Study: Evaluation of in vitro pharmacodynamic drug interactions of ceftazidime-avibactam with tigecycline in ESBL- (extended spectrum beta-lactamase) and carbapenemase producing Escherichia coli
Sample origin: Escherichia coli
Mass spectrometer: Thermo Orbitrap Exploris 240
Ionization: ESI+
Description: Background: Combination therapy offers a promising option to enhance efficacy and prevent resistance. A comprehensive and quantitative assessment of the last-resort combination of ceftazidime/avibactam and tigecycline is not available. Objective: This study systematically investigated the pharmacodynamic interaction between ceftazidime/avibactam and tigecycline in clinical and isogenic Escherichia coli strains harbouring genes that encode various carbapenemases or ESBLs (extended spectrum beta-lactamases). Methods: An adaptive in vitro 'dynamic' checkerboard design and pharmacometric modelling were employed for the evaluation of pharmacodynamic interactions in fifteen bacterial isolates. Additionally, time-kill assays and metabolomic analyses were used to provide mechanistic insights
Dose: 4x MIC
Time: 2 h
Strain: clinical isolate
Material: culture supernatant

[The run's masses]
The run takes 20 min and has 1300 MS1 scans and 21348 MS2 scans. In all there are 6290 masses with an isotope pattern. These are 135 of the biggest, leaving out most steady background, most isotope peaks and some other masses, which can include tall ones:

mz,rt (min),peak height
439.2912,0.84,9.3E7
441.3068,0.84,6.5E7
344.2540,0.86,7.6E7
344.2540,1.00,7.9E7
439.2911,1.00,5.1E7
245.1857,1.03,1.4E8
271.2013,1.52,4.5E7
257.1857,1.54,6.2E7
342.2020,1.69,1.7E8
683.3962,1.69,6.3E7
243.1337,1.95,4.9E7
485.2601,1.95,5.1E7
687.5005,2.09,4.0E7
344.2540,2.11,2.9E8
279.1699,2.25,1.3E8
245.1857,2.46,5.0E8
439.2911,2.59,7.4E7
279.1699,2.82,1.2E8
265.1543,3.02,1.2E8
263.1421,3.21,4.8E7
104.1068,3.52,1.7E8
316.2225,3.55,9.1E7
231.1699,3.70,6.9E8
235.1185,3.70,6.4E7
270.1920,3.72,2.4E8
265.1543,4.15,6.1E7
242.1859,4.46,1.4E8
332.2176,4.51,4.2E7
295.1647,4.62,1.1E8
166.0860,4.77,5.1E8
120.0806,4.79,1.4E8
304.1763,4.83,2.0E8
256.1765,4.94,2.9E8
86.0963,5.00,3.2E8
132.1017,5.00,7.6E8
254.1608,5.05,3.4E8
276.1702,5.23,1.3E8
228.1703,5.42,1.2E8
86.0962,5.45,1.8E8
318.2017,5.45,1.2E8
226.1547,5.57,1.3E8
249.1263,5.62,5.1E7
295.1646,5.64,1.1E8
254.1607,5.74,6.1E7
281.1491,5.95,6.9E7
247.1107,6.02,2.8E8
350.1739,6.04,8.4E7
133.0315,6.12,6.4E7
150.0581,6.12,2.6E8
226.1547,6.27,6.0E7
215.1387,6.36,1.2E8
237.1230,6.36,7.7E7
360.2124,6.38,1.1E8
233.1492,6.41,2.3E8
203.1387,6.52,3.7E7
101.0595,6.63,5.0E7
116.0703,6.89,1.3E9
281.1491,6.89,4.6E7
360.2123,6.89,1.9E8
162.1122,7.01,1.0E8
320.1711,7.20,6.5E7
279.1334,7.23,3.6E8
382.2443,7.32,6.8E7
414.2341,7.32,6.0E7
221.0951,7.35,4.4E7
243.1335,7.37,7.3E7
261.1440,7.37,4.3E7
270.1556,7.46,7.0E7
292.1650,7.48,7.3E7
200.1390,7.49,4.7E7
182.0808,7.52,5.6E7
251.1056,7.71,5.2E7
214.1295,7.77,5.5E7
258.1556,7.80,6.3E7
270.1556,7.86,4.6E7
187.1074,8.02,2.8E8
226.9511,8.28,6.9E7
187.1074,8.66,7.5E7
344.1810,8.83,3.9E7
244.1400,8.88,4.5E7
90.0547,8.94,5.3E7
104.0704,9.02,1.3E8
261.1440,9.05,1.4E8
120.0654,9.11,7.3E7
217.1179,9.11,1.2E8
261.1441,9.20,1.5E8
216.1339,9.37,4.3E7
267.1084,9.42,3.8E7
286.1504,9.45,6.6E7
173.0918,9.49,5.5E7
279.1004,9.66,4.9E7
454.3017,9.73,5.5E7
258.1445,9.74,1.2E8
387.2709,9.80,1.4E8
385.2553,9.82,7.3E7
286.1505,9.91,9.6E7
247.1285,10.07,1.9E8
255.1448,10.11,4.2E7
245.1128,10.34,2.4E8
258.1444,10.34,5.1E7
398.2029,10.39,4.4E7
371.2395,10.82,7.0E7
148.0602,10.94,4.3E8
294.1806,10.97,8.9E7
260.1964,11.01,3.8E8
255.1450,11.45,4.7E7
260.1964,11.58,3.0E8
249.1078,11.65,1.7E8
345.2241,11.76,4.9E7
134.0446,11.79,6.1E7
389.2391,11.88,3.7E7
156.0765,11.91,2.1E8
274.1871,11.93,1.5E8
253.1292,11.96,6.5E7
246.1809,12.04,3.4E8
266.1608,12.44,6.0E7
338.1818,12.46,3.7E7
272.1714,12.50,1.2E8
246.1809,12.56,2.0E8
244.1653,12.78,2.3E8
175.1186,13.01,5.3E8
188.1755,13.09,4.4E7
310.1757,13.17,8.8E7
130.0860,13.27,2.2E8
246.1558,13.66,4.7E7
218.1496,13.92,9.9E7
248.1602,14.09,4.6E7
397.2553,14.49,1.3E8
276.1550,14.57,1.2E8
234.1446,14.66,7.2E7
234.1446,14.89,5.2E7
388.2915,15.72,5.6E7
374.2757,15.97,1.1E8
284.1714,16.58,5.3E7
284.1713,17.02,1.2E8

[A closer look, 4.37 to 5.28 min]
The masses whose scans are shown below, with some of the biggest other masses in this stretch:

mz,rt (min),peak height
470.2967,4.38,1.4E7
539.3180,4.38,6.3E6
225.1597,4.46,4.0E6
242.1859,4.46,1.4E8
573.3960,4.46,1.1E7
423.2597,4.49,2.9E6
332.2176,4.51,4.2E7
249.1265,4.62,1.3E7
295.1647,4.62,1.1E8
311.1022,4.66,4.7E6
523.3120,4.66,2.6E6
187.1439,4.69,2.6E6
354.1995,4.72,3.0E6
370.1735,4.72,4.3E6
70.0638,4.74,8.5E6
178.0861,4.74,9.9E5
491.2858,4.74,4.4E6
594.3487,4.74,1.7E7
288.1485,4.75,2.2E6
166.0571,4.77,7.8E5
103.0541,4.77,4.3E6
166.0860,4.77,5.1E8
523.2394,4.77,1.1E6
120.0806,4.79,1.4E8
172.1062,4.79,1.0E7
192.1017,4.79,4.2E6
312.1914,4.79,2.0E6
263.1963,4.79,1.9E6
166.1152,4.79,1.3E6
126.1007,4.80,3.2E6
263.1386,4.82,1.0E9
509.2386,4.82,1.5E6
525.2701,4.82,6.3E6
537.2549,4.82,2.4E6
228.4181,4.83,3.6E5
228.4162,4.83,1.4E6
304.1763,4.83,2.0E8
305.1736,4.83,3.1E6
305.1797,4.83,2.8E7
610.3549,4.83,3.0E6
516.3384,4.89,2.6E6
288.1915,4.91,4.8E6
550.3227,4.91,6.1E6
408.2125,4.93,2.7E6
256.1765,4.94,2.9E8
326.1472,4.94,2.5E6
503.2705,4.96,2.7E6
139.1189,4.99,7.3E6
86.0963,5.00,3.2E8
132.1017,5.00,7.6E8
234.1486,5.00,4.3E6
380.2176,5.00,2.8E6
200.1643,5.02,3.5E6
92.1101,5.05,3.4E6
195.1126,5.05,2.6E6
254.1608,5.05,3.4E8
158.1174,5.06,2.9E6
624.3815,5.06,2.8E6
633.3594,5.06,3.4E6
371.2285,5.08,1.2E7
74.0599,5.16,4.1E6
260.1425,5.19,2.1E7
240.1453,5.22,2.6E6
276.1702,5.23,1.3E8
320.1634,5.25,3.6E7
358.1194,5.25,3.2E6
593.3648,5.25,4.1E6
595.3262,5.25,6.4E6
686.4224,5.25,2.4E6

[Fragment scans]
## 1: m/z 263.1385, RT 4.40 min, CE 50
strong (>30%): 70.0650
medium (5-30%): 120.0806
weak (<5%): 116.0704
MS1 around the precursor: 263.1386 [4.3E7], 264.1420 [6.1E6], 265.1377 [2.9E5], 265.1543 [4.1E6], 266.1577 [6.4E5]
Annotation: [M+H]+ of C14H18N2O3; a weak lead is Prolylyphenylalanine, O=C(O)C(Cc1ccccc1)NC(=O)C1CCCN1 or something close to it. Confidence 0.58. Class: Carboxylic acids and derivatives.
Assigned peaks:
- 70.0650: C4H8N+ loss of C10H11NO3
- 116.0704: C5H10NO2+ loss of C9H9NO
- 120.0806: C8H10N+ loss of C6H9NO3

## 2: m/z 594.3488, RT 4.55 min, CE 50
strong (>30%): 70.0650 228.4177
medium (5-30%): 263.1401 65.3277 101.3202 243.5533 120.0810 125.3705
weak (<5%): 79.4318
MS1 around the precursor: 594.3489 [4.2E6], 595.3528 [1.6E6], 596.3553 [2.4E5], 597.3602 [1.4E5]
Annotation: Best ion formula, uncertain: C29H48N5O8+. A better scan would help confirm this. Confidence 0.74.
Assigned peaks:
- 70.0650: C4H8N+
- 120.0810: C8H10N+

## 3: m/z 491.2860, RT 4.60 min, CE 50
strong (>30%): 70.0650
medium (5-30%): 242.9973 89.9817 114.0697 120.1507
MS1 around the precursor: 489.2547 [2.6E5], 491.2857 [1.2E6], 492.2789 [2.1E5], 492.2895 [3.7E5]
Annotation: The ion is C25H39N4O6+. A better scan would help confirm this. Confidence 0.98.
Assigned peaks:
- 70.0650: C4H8N+
- 89.9817: CNO4+

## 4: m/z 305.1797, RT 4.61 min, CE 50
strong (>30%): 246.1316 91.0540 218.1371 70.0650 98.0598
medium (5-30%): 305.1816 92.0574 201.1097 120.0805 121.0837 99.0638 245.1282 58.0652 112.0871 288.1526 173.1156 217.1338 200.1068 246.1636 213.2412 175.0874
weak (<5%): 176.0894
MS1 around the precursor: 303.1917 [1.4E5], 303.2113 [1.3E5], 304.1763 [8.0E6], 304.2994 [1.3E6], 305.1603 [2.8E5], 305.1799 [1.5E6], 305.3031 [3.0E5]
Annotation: The ion is C15H22N5O2+. Confidence 0.98. Class: Carboxylic acids and derivatives. What was isolated is the M+1 isotope of that ion.

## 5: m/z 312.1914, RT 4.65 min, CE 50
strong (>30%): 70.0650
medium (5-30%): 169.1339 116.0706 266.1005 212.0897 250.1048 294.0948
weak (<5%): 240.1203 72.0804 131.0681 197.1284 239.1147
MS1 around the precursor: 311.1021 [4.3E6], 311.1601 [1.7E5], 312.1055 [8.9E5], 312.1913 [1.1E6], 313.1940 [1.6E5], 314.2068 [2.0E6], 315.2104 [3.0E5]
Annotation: [M+H]+ of C15H25N3O4; a weak lead is Pro-Val-Pro, CC(C)C(NC(=O)C1CCCN1)C(=O)N1CCCC1C(=O)O or something close to it. Confidence 0.62. Class: Carboxylic acids and derivatives.
Assigned peaks:
- 70.0650: C4H8N+
- 72.0804: C4H10N+
- 116.0706: C5H10NO2+ loss of C10H16N2O2
- 169.1339: C9H17N2O+ loss of C6H9NO3

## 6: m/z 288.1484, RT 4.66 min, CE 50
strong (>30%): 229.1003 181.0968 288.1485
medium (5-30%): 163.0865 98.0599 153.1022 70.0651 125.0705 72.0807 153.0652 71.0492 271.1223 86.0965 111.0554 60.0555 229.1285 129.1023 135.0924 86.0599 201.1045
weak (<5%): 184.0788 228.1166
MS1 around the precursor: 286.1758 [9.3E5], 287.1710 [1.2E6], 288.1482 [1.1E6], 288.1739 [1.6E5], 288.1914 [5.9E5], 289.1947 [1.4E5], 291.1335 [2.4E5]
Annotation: C11H22N5O2S+; most likely C11H21N5O2S as [M+H]+. No structure assigned. Confidence 0.83.
Chance of each structure for C11H21N5O2S [M+H]+:
- CSCCC1NC(=O)C(CCCNC(=N)N)NC1=O (in silico): 18%
- other: 82%
Assigned peaks:
- 70.0651: C4H8N+
- 71.0492: C4H7O+
- 72.0807: C4H10N+
- 86.0599: C4H8NO+
- 86.0965: C5H12N+
- 98.0599: C5H8NO+ loss of C6H14N4OS
- 111.0554: C5H7N2O+ loss of C6H15N3OS
- 125.0705: C6H9N2O+ loss of C5H13N3OS
- 129.1023: C6H13N2O+ loss of C5H9N3OS
- 135.0924: C8H11N2+ loss of C3H11N3O2S
- 153.0652: C7H9N2O2+ loss of C4H13N3S
- 153.1022: C8H13N2O+ loss of C3H9N3OS
- 163.0865: C9H11N2O+
- 181.0968: C9H13N2O2+ loss of C2H9N3S
- 184.0788: C9H14NOS+ loss of C2H8N4O
- 201.1045: C9H17N2OS+ loss of C2H5N3O
- 228.1166: C10H18N3OS+ loss of CH4N2O
- 229.1003: C10H17N2O2S+ loss of CH5N3
- 271.1223: C11H19N4O2S+ loss of NH3
- 288.1485: precursor

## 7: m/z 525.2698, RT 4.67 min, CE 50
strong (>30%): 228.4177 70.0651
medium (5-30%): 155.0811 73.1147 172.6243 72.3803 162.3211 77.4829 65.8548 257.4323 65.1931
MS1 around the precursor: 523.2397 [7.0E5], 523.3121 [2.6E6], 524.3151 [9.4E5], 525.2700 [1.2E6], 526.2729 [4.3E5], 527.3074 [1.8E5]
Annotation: This mass peaks at the same time as that of scan 1, and the two masses fit one molecule, C14H18N2O3, as [M+H]+ there and [2M+H]+ here. The ion is then C28H37N4O6+.

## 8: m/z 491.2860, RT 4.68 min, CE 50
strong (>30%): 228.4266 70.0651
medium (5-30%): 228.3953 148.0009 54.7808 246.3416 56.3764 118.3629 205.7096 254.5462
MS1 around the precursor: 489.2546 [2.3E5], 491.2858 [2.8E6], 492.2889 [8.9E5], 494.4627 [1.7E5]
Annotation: The ion is C25H39N4O6+. A better scan would help confirm this. Some main peaks are unassigned, so the spectrum may be mixed.

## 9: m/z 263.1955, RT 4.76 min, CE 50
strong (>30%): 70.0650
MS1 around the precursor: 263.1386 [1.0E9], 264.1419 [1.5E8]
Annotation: Best ion formula, uncertain: C12H27N2O4+. This ion alone may not settle the call. Confidence 0.60. The spectrum may be mixed.
Assigned peaks:
- 70.0650: C4H8N+ loss of C8H19NO4

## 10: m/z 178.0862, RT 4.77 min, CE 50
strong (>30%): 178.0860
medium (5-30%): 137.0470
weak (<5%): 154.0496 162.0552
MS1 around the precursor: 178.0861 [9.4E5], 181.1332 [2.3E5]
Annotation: C10H12NO2+; most likely C10H11NO2 as [M+H]+. No structure assigned. Confidence 0.85. Class: Pyridines and derivatives.
Chance of each structure for C10H11NO2 [M+H]+:
- 6-(cyclopropylmethyl)pyridine-3-carboxylic acid, O=C(O)c1ccc(CC2CC2)nc1: 13%
- other: 87%
Assigned peaks:
- 137.0470: C7H7NO2+•
- 162.0552: C9H8NO2+ loss of CH4
- 178.0860: precursor

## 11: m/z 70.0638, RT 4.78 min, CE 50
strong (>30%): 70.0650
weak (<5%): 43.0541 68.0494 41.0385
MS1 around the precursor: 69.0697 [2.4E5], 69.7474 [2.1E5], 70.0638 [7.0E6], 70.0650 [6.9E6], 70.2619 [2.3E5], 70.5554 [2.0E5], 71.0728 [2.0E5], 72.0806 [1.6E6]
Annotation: Best ion formula, uncertain: C4H8N+. Confidence 0.88. The spectrum may be mixed.
Assigned peaks:
- 41.0385: C3H5+ loss of CH3N
- 43.0541: C3H7+ loss of HCN
- 70.0650: precursor

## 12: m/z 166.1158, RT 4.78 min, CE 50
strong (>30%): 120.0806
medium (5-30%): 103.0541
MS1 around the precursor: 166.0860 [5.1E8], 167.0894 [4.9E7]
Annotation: No annotation. The spectrum may be mixed.

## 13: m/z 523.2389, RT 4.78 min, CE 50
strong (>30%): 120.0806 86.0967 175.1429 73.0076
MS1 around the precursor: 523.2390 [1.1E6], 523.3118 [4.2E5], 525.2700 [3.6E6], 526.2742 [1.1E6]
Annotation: The ion is C24H35N4O9+. A better scan would help confirm this. Confidence 0.97.
Assigned peaks:
- 86.0967: C5H12N+
- 120.0806: C8H10N+

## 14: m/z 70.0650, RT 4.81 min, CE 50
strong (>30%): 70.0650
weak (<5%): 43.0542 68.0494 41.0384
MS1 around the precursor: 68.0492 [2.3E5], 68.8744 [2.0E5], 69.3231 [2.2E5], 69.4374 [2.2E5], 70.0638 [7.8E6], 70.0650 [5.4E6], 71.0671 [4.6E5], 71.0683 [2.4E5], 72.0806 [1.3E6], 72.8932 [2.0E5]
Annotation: The ion is C4H8N+. Confidence 0.99.
Assigned peaks:
- 41.0384: C3H5+ loss of CH3N
- 43.0542: C3H7+ loss of HCN
- 70.0650: precursor

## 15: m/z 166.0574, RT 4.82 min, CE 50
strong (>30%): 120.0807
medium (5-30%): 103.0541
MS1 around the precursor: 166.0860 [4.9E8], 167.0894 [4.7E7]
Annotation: By mass alone: 120.0807 C8H10N+, 103.0541 C8H7+. Often a marker: 120.0807 (phenylalanine immonium); isomers are possible. The spectrum may be mixed.

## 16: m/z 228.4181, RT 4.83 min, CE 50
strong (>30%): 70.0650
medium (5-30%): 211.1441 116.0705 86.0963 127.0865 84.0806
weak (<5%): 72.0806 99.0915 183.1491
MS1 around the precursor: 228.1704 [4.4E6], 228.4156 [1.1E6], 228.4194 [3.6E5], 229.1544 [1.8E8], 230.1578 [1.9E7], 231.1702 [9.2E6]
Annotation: Not annotated. The spectrum may be mixed.

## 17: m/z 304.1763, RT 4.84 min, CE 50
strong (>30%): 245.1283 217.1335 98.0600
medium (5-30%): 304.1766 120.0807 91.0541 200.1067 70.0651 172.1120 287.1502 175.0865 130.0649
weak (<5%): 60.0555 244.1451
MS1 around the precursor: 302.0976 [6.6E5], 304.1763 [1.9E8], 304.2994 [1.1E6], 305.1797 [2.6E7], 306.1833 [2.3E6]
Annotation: Likely N=C(N)NCCCC1NC(=O)C(Cc2ccccc2)NC1=O or a close isomer (C15H21N5O2, [M+H]+). Confidence 0.74. Class: Carboxylic acids and derivatives.
Assigned peaks:
- 70.0651: C4H8N+
- 91.0541: C7H7+
- 98.0600: C5H8NO+
- 120.0807: C8H10N+ loss of C7H12N4O2
- 130.0649: C9H8N+ loss of C6H14N4O2
- 172.1120: C12H14N+ loss of C3H8N4O2
- 175.0865: C10H11N2O+ loss of C5H11N3O
- 200.1067: C13H14NO+ loss of C2H8N4O
- 217.1335: C13H17N2O+ loss of C2H5N3O
- 245.1283: C14H17N2O2+ loss of CH5N3
- 287.1502: C15H19N4O2+ loss of NH3
- 304.1766: precursor

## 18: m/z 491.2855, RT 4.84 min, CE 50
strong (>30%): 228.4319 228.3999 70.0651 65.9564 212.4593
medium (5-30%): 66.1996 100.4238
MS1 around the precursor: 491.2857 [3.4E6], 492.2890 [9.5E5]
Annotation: The ion is C25H39N4O6+. A better scan would help confirm this. Some main peaks are unassigned, so the spectrum may be mixed.

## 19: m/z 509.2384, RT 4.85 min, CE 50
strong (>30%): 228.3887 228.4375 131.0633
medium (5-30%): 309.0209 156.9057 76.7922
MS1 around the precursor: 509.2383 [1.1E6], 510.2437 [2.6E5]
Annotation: Best ion formula, uncertain: C27H33N4O6+. This ion alone may not settle the call. Some main peaks are unassigned, so the spectrum may be mixed.

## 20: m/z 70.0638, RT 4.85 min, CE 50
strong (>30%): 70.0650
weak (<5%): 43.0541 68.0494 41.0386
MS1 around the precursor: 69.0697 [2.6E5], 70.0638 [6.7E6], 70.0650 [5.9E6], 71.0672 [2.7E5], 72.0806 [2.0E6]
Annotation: Best ion formula, uncertain: C4H8N+. Confidence 0.88.
Assigned peaks:
- 41.0386: C3H5+ loss of CH3N
- 43.0541: C3H7+ loss of HCN
- 70.0650: precursor

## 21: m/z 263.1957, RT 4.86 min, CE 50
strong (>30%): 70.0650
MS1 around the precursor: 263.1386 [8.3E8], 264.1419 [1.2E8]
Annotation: Best ion formula, uncertain: C12H27N2O4+. This ion alone may not settle the call. Confidence 0.80. The spectrum may be mixed.
Assigned peaks:
- 70.0650: C4H8N+ loss of C8H19NO4

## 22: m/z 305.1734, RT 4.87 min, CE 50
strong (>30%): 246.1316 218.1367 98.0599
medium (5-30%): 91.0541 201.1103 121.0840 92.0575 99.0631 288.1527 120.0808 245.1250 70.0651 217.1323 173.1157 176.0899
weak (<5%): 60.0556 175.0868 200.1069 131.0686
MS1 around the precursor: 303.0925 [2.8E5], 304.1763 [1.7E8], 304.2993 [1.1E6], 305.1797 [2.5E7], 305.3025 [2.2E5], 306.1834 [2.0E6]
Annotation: By mass alone: 120.0808 C8H10N+, 98.0599 C5H8NO+, 91.0541 C7H7+, 70.0651 C4H8N+. Often a marker: 91.0541 (benzyl or tropylium); isomers are possible. The spectrum may be mixed.

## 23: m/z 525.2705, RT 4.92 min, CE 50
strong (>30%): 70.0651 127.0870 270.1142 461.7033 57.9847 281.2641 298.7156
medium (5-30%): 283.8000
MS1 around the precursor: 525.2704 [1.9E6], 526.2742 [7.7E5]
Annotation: This mass peaks at the same time as that of scan 1, and the two masses fit one molecule, C14H18N2O3, as [M+H]+ there and [2M+H]+ here. That would make the ion C28H37N4O6+.
Assigned peaks:
- 70.0651: C4H8N+
- 127.0870: C6H11N2O+
- 270.1142: C19H14N2+•

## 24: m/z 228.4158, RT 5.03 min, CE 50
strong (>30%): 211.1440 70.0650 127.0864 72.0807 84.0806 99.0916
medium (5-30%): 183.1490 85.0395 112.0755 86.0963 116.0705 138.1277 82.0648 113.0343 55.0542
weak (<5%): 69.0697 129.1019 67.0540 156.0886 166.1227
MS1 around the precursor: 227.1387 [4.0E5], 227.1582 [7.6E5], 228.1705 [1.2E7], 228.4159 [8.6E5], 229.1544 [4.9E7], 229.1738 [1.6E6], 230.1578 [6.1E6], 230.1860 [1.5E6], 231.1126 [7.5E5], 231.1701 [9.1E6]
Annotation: Unassigned. The spectrum may be mixed.

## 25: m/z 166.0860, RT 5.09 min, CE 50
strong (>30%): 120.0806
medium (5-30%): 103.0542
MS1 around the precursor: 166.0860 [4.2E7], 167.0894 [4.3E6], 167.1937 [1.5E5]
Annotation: Phenylalanine, C9H11NO2, [M+H]+, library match (level 2). SMILES NC(Cc1ccccc1)C(=O)O.
Assigned peaks:
- 103.0542: C8H7+ loss of CH5NO2
- 120.0806: C8H10N+ loss of CH2O2

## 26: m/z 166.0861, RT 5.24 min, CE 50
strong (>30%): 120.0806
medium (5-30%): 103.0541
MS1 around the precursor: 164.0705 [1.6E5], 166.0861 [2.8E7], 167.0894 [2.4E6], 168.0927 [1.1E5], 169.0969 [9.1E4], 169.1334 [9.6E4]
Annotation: Phenylalanine, C9H11NO2, [M+H]+, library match (level 2). SMILES NC(Cc1ccccc1)C(=O)O.
Assigned peaks:
- 103.0541: C8H7+ loss of CH5NO2
- 120.0806: C8H10N+ loss of CH2O2

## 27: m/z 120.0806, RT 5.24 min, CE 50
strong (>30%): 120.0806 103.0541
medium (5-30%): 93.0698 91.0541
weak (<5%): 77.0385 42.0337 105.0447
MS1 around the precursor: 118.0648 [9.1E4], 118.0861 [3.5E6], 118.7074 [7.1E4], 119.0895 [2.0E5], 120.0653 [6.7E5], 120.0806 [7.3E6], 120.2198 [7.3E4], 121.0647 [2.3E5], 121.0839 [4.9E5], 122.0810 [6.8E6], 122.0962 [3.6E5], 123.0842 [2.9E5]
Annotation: This mass peaks at the same time as that of scan 17, which has this ion among its fragments, so it may be a piece broken off in the ion source. Without that clue: The ion is C8H10N+. Confidence 1.00.
Assigned peaks:
- 77.0385: C6H5+ loss of C2H5N
- 91.0541: C7H7+ loss of CH3N
- 93.0698: C7H9+ loss of HCN
- 103.0541: C8H7+ loss of NH3
- 120.0806: precursor

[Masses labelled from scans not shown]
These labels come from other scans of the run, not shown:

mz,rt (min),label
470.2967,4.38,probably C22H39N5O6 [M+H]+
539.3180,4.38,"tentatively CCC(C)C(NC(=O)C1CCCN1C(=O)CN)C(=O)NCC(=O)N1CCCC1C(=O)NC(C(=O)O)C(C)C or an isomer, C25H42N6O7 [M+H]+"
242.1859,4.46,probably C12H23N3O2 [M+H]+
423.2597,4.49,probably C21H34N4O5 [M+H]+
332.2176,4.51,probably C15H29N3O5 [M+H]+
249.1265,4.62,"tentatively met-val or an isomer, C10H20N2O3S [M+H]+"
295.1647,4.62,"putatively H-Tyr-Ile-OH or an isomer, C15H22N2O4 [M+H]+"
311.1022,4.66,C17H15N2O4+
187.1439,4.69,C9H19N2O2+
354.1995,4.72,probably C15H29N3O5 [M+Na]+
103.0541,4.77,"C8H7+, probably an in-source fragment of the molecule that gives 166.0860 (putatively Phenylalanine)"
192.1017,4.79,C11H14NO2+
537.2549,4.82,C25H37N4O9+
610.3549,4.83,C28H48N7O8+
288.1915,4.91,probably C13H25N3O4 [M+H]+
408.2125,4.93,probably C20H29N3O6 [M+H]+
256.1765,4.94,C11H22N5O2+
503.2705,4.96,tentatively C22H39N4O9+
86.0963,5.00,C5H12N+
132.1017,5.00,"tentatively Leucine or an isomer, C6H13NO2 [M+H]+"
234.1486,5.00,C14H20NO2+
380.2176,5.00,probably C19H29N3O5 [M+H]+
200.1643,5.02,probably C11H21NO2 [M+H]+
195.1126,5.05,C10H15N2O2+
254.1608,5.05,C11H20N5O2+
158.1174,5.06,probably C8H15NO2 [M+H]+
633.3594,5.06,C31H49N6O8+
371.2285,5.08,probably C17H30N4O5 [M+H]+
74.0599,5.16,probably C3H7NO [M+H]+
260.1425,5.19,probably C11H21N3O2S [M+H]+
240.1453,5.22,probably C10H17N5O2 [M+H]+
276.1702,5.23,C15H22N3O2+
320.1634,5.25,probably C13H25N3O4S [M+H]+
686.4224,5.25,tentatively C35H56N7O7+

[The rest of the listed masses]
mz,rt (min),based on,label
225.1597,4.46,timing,probably [M+H-NH3]+ of the molecule that gives 242.1859 (C12H23N3O2)
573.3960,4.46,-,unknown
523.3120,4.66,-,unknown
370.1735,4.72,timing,probably [M+K]+ of the molecule that gives 354.1995 (C15H29N3O5)
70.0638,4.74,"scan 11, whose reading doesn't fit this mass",unknown
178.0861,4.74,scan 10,probably C10H11NO2 [M+H]+
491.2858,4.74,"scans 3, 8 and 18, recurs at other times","probably C25H39N4O6+ (perhaps background, or a peak's tail)"
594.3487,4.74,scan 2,tentatively C29H48N5O8+
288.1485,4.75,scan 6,probably C11H21N5O2S [M+H]+
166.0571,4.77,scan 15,unknown
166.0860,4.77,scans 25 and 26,"putatively Phenylalanine, C9H11NO2 [M+H]+"
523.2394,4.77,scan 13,probably C24H35N4O9+
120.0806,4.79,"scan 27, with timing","C8H10N+, probably an in-source fragment of the molecule that gives 166.0860 (putatively Phenylalanine)"
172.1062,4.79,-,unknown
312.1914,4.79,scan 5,"tentatively Pro-Val-Pro or an isomer, C15H25N3O4 [M+H]+"
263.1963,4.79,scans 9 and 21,tentatively C12H27N2O4+ (the spectrum may be mixed)
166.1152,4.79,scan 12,unknown
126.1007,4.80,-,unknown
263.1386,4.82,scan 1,"tentatively Prolylyphenylalanine or an isomer, C14H18N2O3 [M+H]+"
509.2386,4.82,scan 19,tentatively C27H33N4O6+ (the spectrum may be mixed)
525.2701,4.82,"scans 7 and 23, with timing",probably [2M+H]+ of the molecule that gives 263.1386 (tentatively Prolylyphenylalanine or an isomer)
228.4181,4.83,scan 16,unknown
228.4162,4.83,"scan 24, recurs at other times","unknown (perhaps background, or a peak's tail)"
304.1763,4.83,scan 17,"likely N=C(N)NCCCC1NC(=O)C(Cc2ccccc2)NC1=O or an isomer, C15H21N5O2 [M+H]+"
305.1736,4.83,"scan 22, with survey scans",probably an isotope peak of 304.1763
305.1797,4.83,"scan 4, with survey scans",probably an isotope peak of 304.1763
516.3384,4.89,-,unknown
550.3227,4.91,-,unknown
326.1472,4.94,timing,probably [M+K]+ of the molecule that gives 288.1915 (C13H25N3O4)
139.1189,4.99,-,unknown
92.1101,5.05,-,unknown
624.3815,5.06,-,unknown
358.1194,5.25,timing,probably [M+K]+ of the molecule that gives 320.1634 (C13H25N3O4S)
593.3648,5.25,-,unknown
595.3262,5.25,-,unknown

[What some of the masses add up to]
- At 4.46 min, 2 masses probably come from one molecule, C12H23N3O2: 242.1859 [M+H]+ and 225.1597 [M+H-NH3]+.
- At 4.72 min, 2 masses probably come from one molecule, C15H29N3O5: 354.1995 [M+Na]+ and 370.1735 [M+K]+.
- At 4.77 min, 3 masses probably come from one molecule, putatively Phenylalanine (C9H11NO2): 166.0860 [M+H]+, 103.0541 fragment and 120.0806 fragment.
- At 4.82 min, 2 masses probably come from one molecule, tentatively Prolylyphenylalanine or an isomer (C14H18N2O3): 263.1386 [M+H]+ and 525.2701 [2M+H]+.
- At 4.91 min, 2 masses probably come from one molecule, C13H25N3O4: 288.1915 [M+H]+ and 326.1472 [M+K]+.
- At 5.25 min, 2 masses probably come from one molecule, C13H25N3O4S: 320.1634 [M+H]+ and 358.1194 [M+K]+.